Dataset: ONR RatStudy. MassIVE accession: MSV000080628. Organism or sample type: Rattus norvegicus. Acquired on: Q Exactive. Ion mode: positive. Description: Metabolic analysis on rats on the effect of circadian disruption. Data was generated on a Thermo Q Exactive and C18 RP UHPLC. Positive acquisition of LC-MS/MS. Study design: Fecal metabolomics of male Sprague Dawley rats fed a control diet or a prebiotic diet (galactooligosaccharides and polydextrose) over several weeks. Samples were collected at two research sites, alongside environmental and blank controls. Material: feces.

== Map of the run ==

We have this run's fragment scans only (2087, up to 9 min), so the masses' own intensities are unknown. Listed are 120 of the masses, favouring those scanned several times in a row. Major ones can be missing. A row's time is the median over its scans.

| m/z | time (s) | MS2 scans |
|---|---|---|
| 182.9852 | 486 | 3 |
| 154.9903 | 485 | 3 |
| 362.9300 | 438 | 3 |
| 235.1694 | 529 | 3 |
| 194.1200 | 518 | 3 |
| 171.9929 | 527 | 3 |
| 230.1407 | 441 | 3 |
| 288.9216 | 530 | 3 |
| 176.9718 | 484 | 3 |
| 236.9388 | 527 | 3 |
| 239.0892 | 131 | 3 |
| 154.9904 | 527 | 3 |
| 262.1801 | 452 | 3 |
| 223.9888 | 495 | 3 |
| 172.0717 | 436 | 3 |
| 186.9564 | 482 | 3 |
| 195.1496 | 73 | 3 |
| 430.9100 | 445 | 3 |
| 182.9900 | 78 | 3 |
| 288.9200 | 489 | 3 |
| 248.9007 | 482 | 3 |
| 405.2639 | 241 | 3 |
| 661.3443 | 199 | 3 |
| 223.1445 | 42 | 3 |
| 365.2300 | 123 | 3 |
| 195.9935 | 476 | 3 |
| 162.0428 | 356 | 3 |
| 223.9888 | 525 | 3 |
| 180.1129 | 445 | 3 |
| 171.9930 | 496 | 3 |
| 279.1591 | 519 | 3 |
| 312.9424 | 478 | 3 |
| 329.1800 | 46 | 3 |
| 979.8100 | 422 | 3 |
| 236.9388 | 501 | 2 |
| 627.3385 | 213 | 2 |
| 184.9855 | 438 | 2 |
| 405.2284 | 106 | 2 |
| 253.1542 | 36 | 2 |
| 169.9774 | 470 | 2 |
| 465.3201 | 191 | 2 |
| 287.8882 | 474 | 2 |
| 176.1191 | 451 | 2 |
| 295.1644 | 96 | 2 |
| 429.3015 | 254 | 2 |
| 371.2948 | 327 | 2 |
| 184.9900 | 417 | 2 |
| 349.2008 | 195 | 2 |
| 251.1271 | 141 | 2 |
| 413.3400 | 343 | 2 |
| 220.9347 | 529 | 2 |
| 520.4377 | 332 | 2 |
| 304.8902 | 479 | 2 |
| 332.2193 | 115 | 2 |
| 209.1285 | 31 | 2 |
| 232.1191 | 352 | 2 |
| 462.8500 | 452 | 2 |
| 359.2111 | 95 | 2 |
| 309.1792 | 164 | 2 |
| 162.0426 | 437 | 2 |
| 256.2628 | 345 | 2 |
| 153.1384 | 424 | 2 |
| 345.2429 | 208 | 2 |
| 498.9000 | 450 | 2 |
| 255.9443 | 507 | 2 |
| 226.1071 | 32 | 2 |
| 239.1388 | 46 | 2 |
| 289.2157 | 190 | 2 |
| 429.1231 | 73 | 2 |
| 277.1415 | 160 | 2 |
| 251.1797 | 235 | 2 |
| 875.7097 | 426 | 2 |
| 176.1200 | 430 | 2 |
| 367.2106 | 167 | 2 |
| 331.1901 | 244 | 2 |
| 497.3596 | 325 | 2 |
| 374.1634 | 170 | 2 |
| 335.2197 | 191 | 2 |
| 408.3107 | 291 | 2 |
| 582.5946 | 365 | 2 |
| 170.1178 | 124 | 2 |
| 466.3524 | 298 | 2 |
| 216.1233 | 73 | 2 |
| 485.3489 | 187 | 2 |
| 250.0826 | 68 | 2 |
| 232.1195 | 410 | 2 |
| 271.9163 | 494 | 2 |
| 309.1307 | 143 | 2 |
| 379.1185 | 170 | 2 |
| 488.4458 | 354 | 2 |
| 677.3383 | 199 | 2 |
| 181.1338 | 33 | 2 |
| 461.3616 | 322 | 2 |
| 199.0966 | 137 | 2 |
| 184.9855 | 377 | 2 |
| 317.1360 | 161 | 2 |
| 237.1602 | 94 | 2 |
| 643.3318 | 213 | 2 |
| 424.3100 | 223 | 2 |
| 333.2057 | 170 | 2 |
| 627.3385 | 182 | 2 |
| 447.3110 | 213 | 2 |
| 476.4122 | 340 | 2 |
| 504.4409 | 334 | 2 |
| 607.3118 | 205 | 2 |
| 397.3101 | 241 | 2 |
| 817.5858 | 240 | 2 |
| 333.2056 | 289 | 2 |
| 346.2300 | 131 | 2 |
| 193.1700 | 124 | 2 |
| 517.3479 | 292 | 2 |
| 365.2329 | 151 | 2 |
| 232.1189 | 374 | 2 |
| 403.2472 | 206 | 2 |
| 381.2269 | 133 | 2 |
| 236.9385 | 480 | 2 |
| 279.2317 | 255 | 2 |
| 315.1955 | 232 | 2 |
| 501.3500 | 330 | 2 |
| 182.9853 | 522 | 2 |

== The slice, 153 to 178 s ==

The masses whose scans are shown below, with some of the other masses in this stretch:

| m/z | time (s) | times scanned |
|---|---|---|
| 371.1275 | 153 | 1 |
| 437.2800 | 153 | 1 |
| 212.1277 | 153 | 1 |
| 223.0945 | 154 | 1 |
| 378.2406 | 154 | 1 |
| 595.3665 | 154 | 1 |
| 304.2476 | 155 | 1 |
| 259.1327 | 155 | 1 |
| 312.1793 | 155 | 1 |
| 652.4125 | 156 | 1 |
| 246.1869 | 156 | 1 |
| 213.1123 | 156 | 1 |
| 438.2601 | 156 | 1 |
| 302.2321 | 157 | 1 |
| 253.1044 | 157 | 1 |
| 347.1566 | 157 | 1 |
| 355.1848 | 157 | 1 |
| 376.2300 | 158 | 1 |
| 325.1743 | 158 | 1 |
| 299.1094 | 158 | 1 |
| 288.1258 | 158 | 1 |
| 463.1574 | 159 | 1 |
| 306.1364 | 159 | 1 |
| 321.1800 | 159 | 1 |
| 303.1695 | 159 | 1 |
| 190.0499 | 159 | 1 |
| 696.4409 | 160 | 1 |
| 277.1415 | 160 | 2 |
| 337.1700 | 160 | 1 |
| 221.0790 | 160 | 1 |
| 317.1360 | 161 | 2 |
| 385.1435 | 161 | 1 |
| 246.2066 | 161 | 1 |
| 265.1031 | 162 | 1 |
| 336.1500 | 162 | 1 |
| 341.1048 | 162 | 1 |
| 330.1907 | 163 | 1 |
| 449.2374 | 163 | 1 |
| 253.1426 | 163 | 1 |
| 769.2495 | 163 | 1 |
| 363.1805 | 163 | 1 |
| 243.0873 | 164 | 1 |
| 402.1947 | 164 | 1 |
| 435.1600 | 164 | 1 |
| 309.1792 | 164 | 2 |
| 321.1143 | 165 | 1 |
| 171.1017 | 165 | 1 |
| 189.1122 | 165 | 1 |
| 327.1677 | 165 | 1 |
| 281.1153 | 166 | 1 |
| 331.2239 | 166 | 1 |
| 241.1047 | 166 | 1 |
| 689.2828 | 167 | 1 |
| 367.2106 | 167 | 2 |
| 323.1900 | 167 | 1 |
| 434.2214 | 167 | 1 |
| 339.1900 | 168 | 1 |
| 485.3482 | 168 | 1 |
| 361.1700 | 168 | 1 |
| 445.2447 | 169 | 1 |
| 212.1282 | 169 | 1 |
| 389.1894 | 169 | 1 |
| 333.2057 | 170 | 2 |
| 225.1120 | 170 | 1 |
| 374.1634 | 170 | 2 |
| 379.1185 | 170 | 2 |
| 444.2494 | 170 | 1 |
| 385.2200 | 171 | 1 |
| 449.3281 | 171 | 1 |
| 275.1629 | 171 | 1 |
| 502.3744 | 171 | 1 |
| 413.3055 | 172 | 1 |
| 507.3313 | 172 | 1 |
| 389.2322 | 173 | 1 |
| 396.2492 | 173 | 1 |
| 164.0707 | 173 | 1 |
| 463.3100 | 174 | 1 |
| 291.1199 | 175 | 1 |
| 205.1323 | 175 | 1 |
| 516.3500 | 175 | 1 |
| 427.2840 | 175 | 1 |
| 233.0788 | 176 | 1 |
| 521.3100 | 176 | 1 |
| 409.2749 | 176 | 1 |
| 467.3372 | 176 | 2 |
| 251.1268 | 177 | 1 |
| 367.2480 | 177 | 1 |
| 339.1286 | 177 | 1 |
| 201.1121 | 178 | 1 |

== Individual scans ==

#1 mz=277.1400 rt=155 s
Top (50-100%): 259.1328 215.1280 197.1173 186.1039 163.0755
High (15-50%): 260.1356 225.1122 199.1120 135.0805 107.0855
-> Fragments with one fitting formula: 107.0855 C8H11+.

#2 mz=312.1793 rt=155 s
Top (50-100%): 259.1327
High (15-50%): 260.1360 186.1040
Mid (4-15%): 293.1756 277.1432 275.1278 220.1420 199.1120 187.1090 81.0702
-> Ion formula probably C16H26NO5+. This scan alone may not settle the call. Estimated probability 0.75.
Peak assignments: 277.1432 C16H21O4+ (loss of H2O + NH3); 259.1327 C16H19O3+ (loss of 2 H2O + NH3); 199.1120 C14H15O+; 186.1040 C13H14O+•; 81.0702 C6H9+

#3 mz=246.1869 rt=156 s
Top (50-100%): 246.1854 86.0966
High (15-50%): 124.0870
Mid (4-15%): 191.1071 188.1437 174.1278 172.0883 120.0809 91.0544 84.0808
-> Fragments with one fitting formula: 174.1278 C12H16N+, 120.0809 C8H10N+, 91.0544 C7H7+, 86.0966 C5H12N+, 84.0808 C5H10N+. Often a marker: 86.0966 (leucine or isoleucine immonium); isomers are possible.

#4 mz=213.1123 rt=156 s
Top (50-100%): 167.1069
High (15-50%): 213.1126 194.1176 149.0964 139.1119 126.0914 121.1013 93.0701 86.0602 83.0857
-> Likely formula C11H16O4 ([M+H]+, ion C11H17O4+). Estimated probability 0.86.
Peak assignments: 213.1126 C11H17O4+ precursor; 167.1069 C10H15O2+ (loss of CH2O2); 149.0964 C10H13O+ (loss of CH2O2 + H2O); 139.1119 C9H15O+ (loss of C2H2O3); 121.1013 C9H13+ (loss of C2H4O4); 93.0701 C7H9+ (loss of C4H8O4); 83.0857 C6H11+ (loss of C5H6O4)

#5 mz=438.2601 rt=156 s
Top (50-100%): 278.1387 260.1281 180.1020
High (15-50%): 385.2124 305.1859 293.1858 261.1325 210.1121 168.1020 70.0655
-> Ion formula probably C22H36N3O6+. Estimated probability 0.70.
Peak assignments: 385.2124 C22H29N2O4+ (loss of 2 H2O + NH3); 305.1859 C17H25N2O3+ (loss of C5H11NO3); 293.1858 C16H25N2O3+ (loss of C6H11NO3); 278.1387 C15H20NO4+ (loss of C7H16N2O2); 260.1281 C15H18NO3+ (loss of C7H18N2O3); 210.1121 C11H16NO3+; 180.1020 C10H14NO2+; 168.1020 C9H14NO2+; 70.0655 C4H8N+

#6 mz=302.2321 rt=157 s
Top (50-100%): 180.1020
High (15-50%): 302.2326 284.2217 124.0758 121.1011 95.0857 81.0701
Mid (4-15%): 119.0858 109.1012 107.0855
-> Ion formula probably C16H32NO4+. Estimated probability 0.78.
Peak assignments: 302.2326 C16H32NO4+ precursor; 284.2217 C16H30NO3+ (loss of H2O); 124.0758 C7H10NO+; 121.1011 C9H13+; 119.0858 C9H11+; 109.1012 C8H13+ (loss of C8H19NO4); 107.0855 C8H11+; 95.0857 C7H11+; 81.0701 C6H9+

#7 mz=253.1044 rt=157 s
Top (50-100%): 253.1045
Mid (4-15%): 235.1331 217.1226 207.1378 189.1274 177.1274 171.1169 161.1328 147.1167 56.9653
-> No annotation.

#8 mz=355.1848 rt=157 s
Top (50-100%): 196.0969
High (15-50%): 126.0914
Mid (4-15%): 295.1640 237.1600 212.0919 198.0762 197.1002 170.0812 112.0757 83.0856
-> Candidate ion formulas, none certain: C17H27N2O6+, score 0.39. Fragments with one fitting formula: 83.0856 C6H11+.

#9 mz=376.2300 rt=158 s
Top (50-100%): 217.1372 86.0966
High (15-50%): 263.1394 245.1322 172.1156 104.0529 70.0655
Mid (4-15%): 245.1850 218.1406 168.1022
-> Fragments with one fitting formula: 86.0966 C5H12N+, 70.0655 C4H8N+. Often a marker: 86.0966 (leucine or isoleucine immonium), 70.0655 (proline immonium); isomers are possible.

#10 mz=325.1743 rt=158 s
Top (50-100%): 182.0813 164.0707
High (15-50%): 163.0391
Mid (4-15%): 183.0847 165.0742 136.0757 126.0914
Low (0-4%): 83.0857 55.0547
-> Candidate ion formulas, none certain: C16H25N2O5+, score 0.14.

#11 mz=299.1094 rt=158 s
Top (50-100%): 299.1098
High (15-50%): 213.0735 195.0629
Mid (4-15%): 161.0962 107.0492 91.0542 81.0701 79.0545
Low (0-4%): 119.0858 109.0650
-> Likely formula C12H20O7 ([M+Na]+, ion C12H20NaO7+). This scan alone may not settle the call. Estimated probability 0.90.
Candidates for C12H20O7 [M+Na]+, with the chance of each: 3R-[3R-(3R-Hydroxybutyryloxy)-butyryloxy)buteric acid, CC(O)CC(=O)OC(C)CC(=O)OC(C)CC(=O)O 0.45; 2-[3-(4-hydroxybutanoyloxy)butanoyloxy]butanoic acid, CCC(OC(=O)CC(C)OC(=O)CCCO)C(=O)O 0.03; none of these 0.52
Peak assignments: 299.1098 C12H20NaO7+ precursor; 213.0735 C8H14NaO5+ (loss of C4H6O2); 195.0629 C8H12NaO4+ (loss of C4H8O3); 161.0962 C11H13O+; 119.0858 C9H11+; 109.0650 C7H9O+ (loss of C5H11NaO6); 107.0492 C7H7O+; 91.0542 C7H7+; 81.0701 C6H9+; 79.0545 C6H7+

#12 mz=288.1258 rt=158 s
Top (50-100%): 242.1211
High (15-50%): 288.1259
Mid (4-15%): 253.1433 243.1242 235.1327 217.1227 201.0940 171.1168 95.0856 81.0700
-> Ion formula probably C13H22NO4S+. This scan alone may not settle the call. Estimated probability 0.75.
Peak assignments: 288.1259 C13H22NO4S+ precursor; 242.1211 C12H20NO2S+ (loss of CH2O2); 201.0940 C10H17O2S+ (loss of C3H5NO2); 95.0856 C7H11+ (loss of C6H11NO4S); 81.0700 C6H9+

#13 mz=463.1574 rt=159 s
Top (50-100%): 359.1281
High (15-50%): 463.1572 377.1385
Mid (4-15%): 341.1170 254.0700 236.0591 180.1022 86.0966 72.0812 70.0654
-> Ion formula probably C21H28NaO10+. The call may need more than this one scan.

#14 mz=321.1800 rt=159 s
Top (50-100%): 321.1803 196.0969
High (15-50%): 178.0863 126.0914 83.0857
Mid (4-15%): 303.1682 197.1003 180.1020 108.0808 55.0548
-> Ion formula probably C17H25N2O4+. Estimated probability 0.81.
Peak assignments: 321.1803 C17H25N2O4+ precursor; 196.0969 C10H14NO3+ (loss of C7H11NO); 180.1020 C10H14NO2+ (loss of C7H11NO2); 178.0863 C10H12NO2+ (loss of C7H13NO2); 126.0914 C7H12NO+ (loss of C10H13NO3); 108.0808 C7H10N+; 83.0857 C6H11+; 55.0548 C4H7+

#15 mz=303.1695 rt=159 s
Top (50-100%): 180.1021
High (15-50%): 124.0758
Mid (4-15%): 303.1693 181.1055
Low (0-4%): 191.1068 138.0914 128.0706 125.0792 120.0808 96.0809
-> Ion formula probably C17H23N2O3+. Estimated probability 0.53.
Peak assignments: 303.1693 C17H23N2O3+ precursor; 180.1021 C10H14NO2+ (loss of C7H9NO); 124.0758 C7H10NO+ (loss of C10H13NO2)

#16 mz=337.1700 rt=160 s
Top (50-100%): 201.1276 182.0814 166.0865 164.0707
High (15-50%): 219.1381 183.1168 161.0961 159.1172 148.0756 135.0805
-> Candidate ion formulas, none certain: C18H26ClN2O2+, score 0.12. Fragments with one fitting formula: 159.1172 C12H15+.

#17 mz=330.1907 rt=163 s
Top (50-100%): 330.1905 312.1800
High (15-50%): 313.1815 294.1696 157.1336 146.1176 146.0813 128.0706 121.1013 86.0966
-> Ion formula C16H28NO6+; adduct and structure open. This scan alone may not settle the call. Estimated probability 0.91.
Peak assignments: 330.1905 C16H28NO6+ precursor; 312.1800 C16H26NO5+ (loss of H2O); 294.1696 C16H24NO4+ (loss of 2 H2O); 146.1176 C7H16NO2+ (loss of C9H12O4); 146.0813 C6H12NO3+ (loss of C10H16O3); 128.0706 C6H10NO2+; 121.1013 C9H13+; 86.0966 C5H12N+

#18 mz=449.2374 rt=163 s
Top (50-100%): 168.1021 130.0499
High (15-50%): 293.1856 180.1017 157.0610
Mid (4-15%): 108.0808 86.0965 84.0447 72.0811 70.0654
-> Candidate ion formulas, none certain: C22H33N4O6+, score 0.10. Fragments with one fitting formula: 130.0499 C5H8NO3+, 108.0808 C7H10N+, 86.0965 C5H12N+, 84.0447 C4H6NO+, 72.0811 C4H10N+, 70.0654 C4H8N+.

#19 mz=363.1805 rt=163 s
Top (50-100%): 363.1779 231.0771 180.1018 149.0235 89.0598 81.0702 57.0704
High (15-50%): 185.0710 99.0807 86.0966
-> Fragments with one fitting formula: 89.0598 C4H9O2+, 86.0966 C5H12N+, 81.0702 C6H9+, 57.0704 C4H9+. Often a marker: 89.0598 (polyethylene glycol unit), 86.0966 (leucine or isoleucine immonium); isomers are possible.

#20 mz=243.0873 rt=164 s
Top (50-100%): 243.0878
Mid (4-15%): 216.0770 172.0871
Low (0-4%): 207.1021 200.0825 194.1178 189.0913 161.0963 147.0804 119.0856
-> [M+H]+ of C12H10N4O2, probably lumichrome, Cc1cc2nc3[nH]c(=O)[nH]c(=O)c3nc2cc1C. Estimated probability 0.77. Likely class: Pteridines and derivatives.
Candidates for C12H10N4O2 [M+H]+, with the chance of each: lumichrome, Cc1cc2nc3[nH]c(=O)[nH]c(=O)c3nc2cc1C 0.77; 8,9-dimethyl-1H-pyrimido[5,4-c]cinnoline-2,4-dione, Cc1cc2nnc3c(=O)[nH]c(=O)[nH]c3c2cc1C 0.05; none of these 0.18
Peak assignments: 243.0878 C12H11N4O2+ precursor; 216.0770 C11H10N3O2+ (loss of HCN); 200.0825 C11H10N3O+ (loss of HNCO); 172.0871 C10H10N3+ (loss of C2HNO2); 147.0804 C10H11O+ (loss of C2N4O); 119.0856 C9H11+ (loss of C3N4O2)

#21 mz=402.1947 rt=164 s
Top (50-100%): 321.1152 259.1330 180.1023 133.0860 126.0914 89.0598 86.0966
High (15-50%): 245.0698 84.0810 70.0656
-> Fragments with one fitting formula: 89.0598 C4H9O2+, 86.0966 C5H12N+, 84.0810 C5H10N+, 70.0656 C4H8N+. Often a marker: 89.0598 (polyethylene glycol unit), 86.0966 (leucine or isoleucine immonium), 84.0810 (lysine or pipecolate immonium); isomers are possible.

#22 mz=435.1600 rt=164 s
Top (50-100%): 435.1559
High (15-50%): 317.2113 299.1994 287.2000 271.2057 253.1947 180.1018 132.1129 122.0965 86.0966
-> Fragments with one fitting formula: 132.1129 C5H14N3O+, 122.0965 C8H12N+, 86.0966 C5H12N+. Often a marker: 86.0966 (leucine or isoleucine immonium); isomers are possible.

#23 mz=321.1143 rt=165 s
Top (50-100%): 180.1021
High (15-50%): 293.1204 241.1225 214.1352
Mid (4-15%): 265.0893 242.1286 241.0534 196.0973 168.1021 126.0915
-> Precursor loses CO to 293.1204.

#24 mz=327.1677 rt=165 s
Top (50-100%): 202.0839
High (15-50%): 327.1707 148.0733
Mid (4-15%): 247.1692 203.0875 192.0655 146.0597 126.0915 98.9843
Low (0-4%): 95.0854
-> Ion formula probably C17H24N2NaO3+. This ion alone may not settle the call. Estimated probability 0.88.
Peak assignments: 327.1707 C17H24N2NaO3+ precursor; 247.1692 C16H23O2+ (loss of CHN2NaO); 202.0839 C10H13NNaO2+ (loss of C7H11NO); 192.0655 C10H10NO3+ (loss of C7H14NNa); 148.0733 C7H11NNaO+ (loss of C10H13NO2); 146.0597 C9H8NO+ (loss of C8H16NNaO2); 126.0915 C7H12NO+

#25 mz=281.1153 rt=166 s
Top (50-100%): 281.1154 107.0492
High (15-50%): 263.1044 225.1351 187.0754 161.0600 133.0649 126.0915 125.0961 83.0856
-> Ion formula probably C18H17O3+. This scan alone may not settle the call. Estimated probability 0.86.
Candidates, with the chance of each: CC1c2cc(C=CC=O)ccc2OC1c1ccc(O)cc1 as [M+H]+ 0.06; Enterolactone, O=C1OCC(Cc2cccc(O)c2)C1Cc1cccc(O)c1 as [M+H-H2O]+ 0.04; none of these 0.90
Peak assignments: 281.1154 C18H17O3+ precursor; 187.0754 C12H11O2+ (loss of C6H6O); 161.0600 C10H9O2+ (loss of C8H8O); 133.0649 C9H9O+ (loss of C9H8O2); 107.0492 C7H7O+ (loss of C11H10O2); 83.0856 C6H11+ (loss of C12H6O3)

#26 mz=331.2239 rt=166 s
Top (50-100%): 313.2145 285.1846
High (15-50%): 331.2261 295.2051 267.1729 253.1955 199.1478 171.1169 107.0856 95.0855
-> Precursor loses H2O to 313.2145. Fragments with one fitting formula: 107.0856 C8H11+, 95.0855 C7H11+.

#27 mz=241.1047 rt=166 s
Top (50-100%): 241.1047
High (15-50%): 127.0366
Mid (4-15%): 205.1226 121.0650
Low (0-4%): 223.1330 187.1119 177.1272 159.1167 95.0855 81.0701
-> Likely formula C10H18O5 ([M+Na]+, ion C10H18NaO5+). Estimated probability 0.84. Likely class: Hydroxy acids and derivatives. This ion alone may not settle the call.
Peak assignments: 241.1047 C10H18NaO5+ precursor; 127.0366 C4H8NaO3+ (loss of C6H10O2); 121.0650 C8H9O+; 95.0855 C7H11+ (loss of C3H7NaO5); 81.0701 C6H9+ (loss of C4H9NaO5)

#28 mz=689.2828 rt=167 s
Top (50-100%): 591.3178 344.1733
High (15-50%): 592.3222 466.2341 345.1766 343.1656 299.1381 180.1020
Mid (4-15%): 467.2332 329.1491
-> Unassigned.

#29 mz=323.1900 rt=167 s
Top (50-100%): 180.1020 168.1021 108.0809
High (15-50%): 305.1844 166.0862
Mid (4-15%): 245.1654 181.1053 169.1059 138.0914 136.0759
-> Fragments with one fitting formula: 108.0809 C7H10N+.

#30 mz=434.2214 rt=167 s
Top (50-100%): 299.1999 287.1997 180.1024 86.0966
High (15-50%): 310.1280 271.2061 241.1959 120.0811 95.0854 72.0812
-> Fragments with one fitting formula: 120.0811 C8H10N+, 95.0854 C7H11+, 86.0966 C5H12N+, 72.0812 C4H10N+. Often a marker: 120.0811 (phenylalanine immonium), 86.0966 (leucine or isoleucine immonium); isomers are possible.

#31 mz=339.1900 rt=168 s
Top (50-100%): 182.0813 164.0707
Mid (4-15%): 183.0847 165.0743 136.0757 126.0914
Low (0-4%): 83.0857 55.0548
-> Candidate ion formulas, none certain: C17H27N2O5+, score 0.12.

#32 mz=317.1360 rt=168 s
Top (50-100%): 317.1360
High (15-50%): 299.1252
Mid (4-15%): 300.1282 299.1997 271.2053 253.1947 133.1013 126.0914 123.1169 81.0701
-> Likely formula C16H22O5 ([M+Na]+, ion C16H22NaO5+). Estimated probability 0.73.
Peak assignments: 317.1360 C16H22NaO5+ precursor; 299.1252 C16H20NaO4+ (loss of H2O); 133.1013 C10H13+ (loss of C6H9NaO5); 123.1169 C9H15+ (loss of C7H7NaO5); 81.0701 C6H9+

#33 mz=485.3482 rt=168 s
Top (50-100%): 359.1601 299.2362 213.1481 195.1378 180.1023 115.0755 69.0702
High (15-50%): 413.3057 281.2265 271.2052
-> Fragments with one fitting formula: 69.0702 C5H9+.

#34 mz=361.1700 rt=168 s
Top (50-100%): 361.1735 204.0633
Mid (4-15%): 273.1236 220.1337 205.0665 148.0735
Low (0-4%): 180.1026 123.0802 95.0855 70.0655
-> Candidate ion formulas, none certain: C18H25N4O2S+, score 0.10. Fragments with one fitting formula: 95.0855 C7H11+, 70.0655 C4H8N+.

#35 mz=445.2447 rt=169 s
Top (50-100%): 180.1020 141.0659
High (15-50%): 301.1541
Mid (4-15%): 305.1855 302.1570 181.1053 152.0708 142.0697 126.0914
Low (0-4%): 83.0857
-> Candidate ion formulas, none certain: C23H33N4O5+, score 0.13.

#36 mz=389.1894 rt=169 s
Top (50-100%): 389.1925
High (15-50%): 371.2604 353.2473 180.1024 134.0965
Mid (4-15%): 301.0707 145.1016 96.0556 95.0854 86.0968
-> Fragments with one fitting formula: 145.1016 C11H13+, 134.0965 C9H12N+, 95.0854 C7H11+, 86.0968 C5H12N+. Often a marker: 86.0968 (leucine or isoleucine immonium); isomers are possible.

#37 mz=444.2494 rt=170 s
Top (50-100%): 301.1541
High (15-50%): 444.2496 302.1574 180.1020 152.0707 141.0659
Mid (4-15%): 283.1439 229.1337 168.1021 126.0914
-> Likely formula C24H33N3O5 ([M+H]+, ion C24H34N3O5+). Estimated probability 0.88. Likely class: Tetrapyrroles and derivatives.
Peak assignments: 444.2496 C24H34N3O5+ precursor; 301.1541 C17H21N2O3+ (loss of C7H13NO2); 283.1439 C17H19N2O2+ (loss of C7H15NO3); 229.1337 C14H17N2O+; 180.1020 C10H14NO2+; 168.1021 C9H14NO2+; 152.0707 C8H10NO2+; 141.0659 C6H9N2O2+; 126.0914 C7H12NO+

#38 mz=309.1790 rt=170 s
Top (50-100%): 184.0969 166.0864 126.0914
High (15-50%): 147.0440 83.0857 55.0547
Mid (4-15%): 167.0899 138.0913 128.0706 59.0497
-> Ion formula probably C16H25N2O4+. Estimated probability 0.70.
Peak assignments: 184.0969 C9H14NO3+ (loss of C7H11NO); 166.0864 C9H12NO2+ (loss of C7H13NO2); 147.0440 C9H7O2+ (loss of C7H18N2O2); 138.0913 C8H12NO+ (loss of C8H13NO3); 128.0706 C6H10NO2+ (loss of C10H15NO2); 126.0914 C7H12NO+ (loss of C9H13NO3); 83.0857 C6H11+; 59.0497 C3H7O+; 55.0547 C4H7+

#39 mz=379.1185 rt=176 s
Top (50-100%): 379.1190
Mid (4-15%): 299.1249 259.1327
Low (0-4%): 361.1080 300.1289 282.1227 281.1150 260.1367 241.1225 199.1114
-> Ion formula probably C17H24NaO6S+. Estimated probability 0.62.
Peak assignments: 379.1190 C17H24NaO6S+ precursor; 361.1080 C17H22NaO5S+ (loss of H2O); 299.1249 C16H20NaO4+ (loss of CH4O2S); 199.1114 C14H15O+

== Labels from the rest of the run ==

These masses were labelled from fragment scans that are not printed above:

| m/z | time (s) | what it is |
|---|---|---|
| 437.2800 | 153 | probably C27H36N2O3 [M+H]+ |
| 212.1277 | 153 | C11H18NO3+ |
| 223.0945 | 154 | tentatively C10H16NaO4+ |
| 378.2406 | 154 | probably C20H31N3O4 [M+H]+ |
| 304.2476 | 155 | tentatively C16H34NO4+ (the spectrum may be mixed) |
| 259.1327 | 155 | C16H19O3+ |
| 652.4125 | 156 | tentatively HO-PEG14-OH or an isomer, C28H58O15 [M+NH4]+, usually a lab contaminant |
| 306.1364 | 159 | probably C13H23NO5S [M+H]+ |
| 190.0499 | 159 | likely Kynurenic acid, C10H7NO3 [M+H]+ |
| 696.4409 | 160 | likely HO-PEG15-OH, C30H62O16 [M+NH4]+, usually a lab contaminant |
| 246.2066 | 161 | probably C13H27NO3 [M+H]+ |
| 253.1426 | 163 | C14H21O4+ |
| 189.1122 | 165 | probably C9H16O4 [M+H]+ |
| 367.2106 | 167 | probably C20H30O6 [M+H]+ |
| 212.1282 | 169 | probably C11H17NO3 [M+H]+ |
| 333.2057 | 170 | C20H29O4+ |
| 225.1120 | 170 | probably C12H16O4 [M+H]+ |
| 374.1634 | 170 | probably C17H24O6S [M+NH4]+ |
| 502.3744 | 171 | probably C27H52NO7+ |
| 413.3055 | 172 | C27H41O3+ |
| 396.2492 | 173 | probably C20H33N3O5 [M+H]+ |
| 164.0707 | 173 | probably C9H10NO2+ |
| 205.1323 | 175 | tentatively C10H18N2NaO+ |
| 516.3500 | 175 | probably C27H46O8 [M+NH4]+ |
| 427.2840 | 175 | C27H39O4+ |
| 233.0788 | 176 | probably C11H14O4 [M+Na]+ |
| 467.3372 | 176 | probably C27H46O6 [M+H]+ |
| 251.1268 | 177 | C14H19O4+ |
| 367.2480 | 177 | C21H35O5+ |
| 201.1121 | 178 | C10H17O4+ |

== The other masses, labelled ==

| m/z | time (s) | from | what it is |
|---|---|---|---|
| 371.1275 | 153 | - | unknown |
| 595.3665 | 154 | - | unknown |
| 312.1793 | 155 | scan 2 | tentatively C16H26NO5+ |
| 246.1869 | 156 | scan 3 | unknown |
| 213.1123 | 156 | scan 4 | probably C11H16O4 [M+H]+ |
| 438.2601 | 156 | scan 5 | tentatively C22H36N3O6+ |
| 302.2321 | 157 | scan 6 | tentatively C16H32NO4+ |
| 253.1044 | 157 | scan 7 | unknown |
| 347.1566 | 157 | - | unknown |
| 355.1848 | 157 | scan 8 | unknown |
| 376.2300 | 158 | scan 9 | unknown |
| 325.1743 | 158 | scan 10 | unknown |
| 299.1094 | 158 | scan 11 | probably C12H20O7 [M+Na]+ |
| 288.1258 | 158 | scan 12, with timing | probably [M+H-H2O]+ of the molecule that gives 306.1364 (C13H23NO5S) |
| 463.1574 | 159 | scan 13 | tentatively C21H28NaO10+ |
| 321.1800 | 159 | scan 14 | tentatively C17H25N2O4+ |
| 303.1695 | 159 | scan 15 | tentatively C17H23N2O3+ |
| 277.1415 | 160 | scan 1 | unknown |
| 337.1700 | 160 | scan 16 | unknown |
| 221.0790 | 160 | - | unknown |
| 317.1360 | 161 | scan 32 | probably C16H22O5 [M+Na]+ |
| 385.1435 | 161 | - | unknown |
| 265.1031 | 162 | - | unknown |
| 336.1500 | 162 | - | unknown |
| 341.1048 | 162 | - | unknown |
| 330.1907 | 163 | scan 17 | probably C16H28NO6+ |
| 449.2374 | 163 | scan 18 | unknown |
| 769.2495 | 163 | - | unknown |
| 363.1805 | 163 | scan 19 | unknown |
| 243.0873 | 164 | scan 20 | likely lumichrome, C12H10N4O2 [M+H]+ |
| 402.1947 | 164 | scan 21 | unknown |
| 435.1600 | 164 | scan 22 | unknown |
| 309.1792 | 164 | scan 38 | tentatively C16H25N2O4+ |
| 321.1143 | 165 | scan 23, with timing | probably [M+H-2H2O]+ of the molecule that gives 374.1634 (C17H24O6S) |
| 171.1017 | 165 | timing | probably [M+H-H2O]+ of the molecule that gives 189.1122 (C9H16O4) |
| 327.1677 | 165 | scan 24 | tentatively C17H24N2NaO3+ |
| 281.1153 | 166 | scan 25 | tentatively C18H17O3+ |
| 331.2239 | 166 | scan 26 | unknown |
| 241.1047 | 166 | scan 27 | probably C10H18O5 [M+Na]+ |
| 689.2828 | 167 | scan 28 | unknown |
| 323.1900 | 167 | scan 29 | unknown |
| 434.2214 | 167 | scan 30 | unknown |
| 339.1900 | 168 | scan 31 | unknown |
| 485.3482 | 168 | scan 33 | unknown |
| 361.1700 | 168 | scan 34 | unknown |
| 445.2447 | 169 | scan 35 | unknown |
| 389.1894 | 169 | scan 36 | unknown |
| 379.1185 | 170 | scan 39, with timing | probably [M+Na]+ of the molecule that gives 374.1634 (C17H24O6S) |
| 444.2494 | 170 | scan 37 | probably C24H33N3O5 [M+H]+ |
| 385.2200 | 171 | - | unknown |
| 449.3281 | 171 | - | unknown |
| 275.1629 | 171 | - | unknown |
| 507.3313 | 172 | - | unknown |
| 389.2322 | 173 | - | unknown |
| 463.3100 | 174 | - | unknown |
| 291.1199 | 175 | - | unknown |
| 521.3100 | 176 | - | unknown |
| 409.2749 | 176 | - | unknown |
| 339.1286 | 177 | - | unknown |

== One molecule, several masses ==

- At 159 s, 2 masses probably come from one molecule, C13H23NO5S: 306.1364 [M+H]+ and 288.1258 [M+H-H2O]+.
- At 165 s, 2 masses probably come from one molecule, C9H16O4: 189.1122 [M+H]+ and 171.1017 [M+H-H2O]+.
- At 170 s, 3 masses probably come from one molecule, C17H24O6S: 374.1634 [M+NH4]+, 379.1185 [M+Na]+ and 321.1143 [M+H-2H2O]+.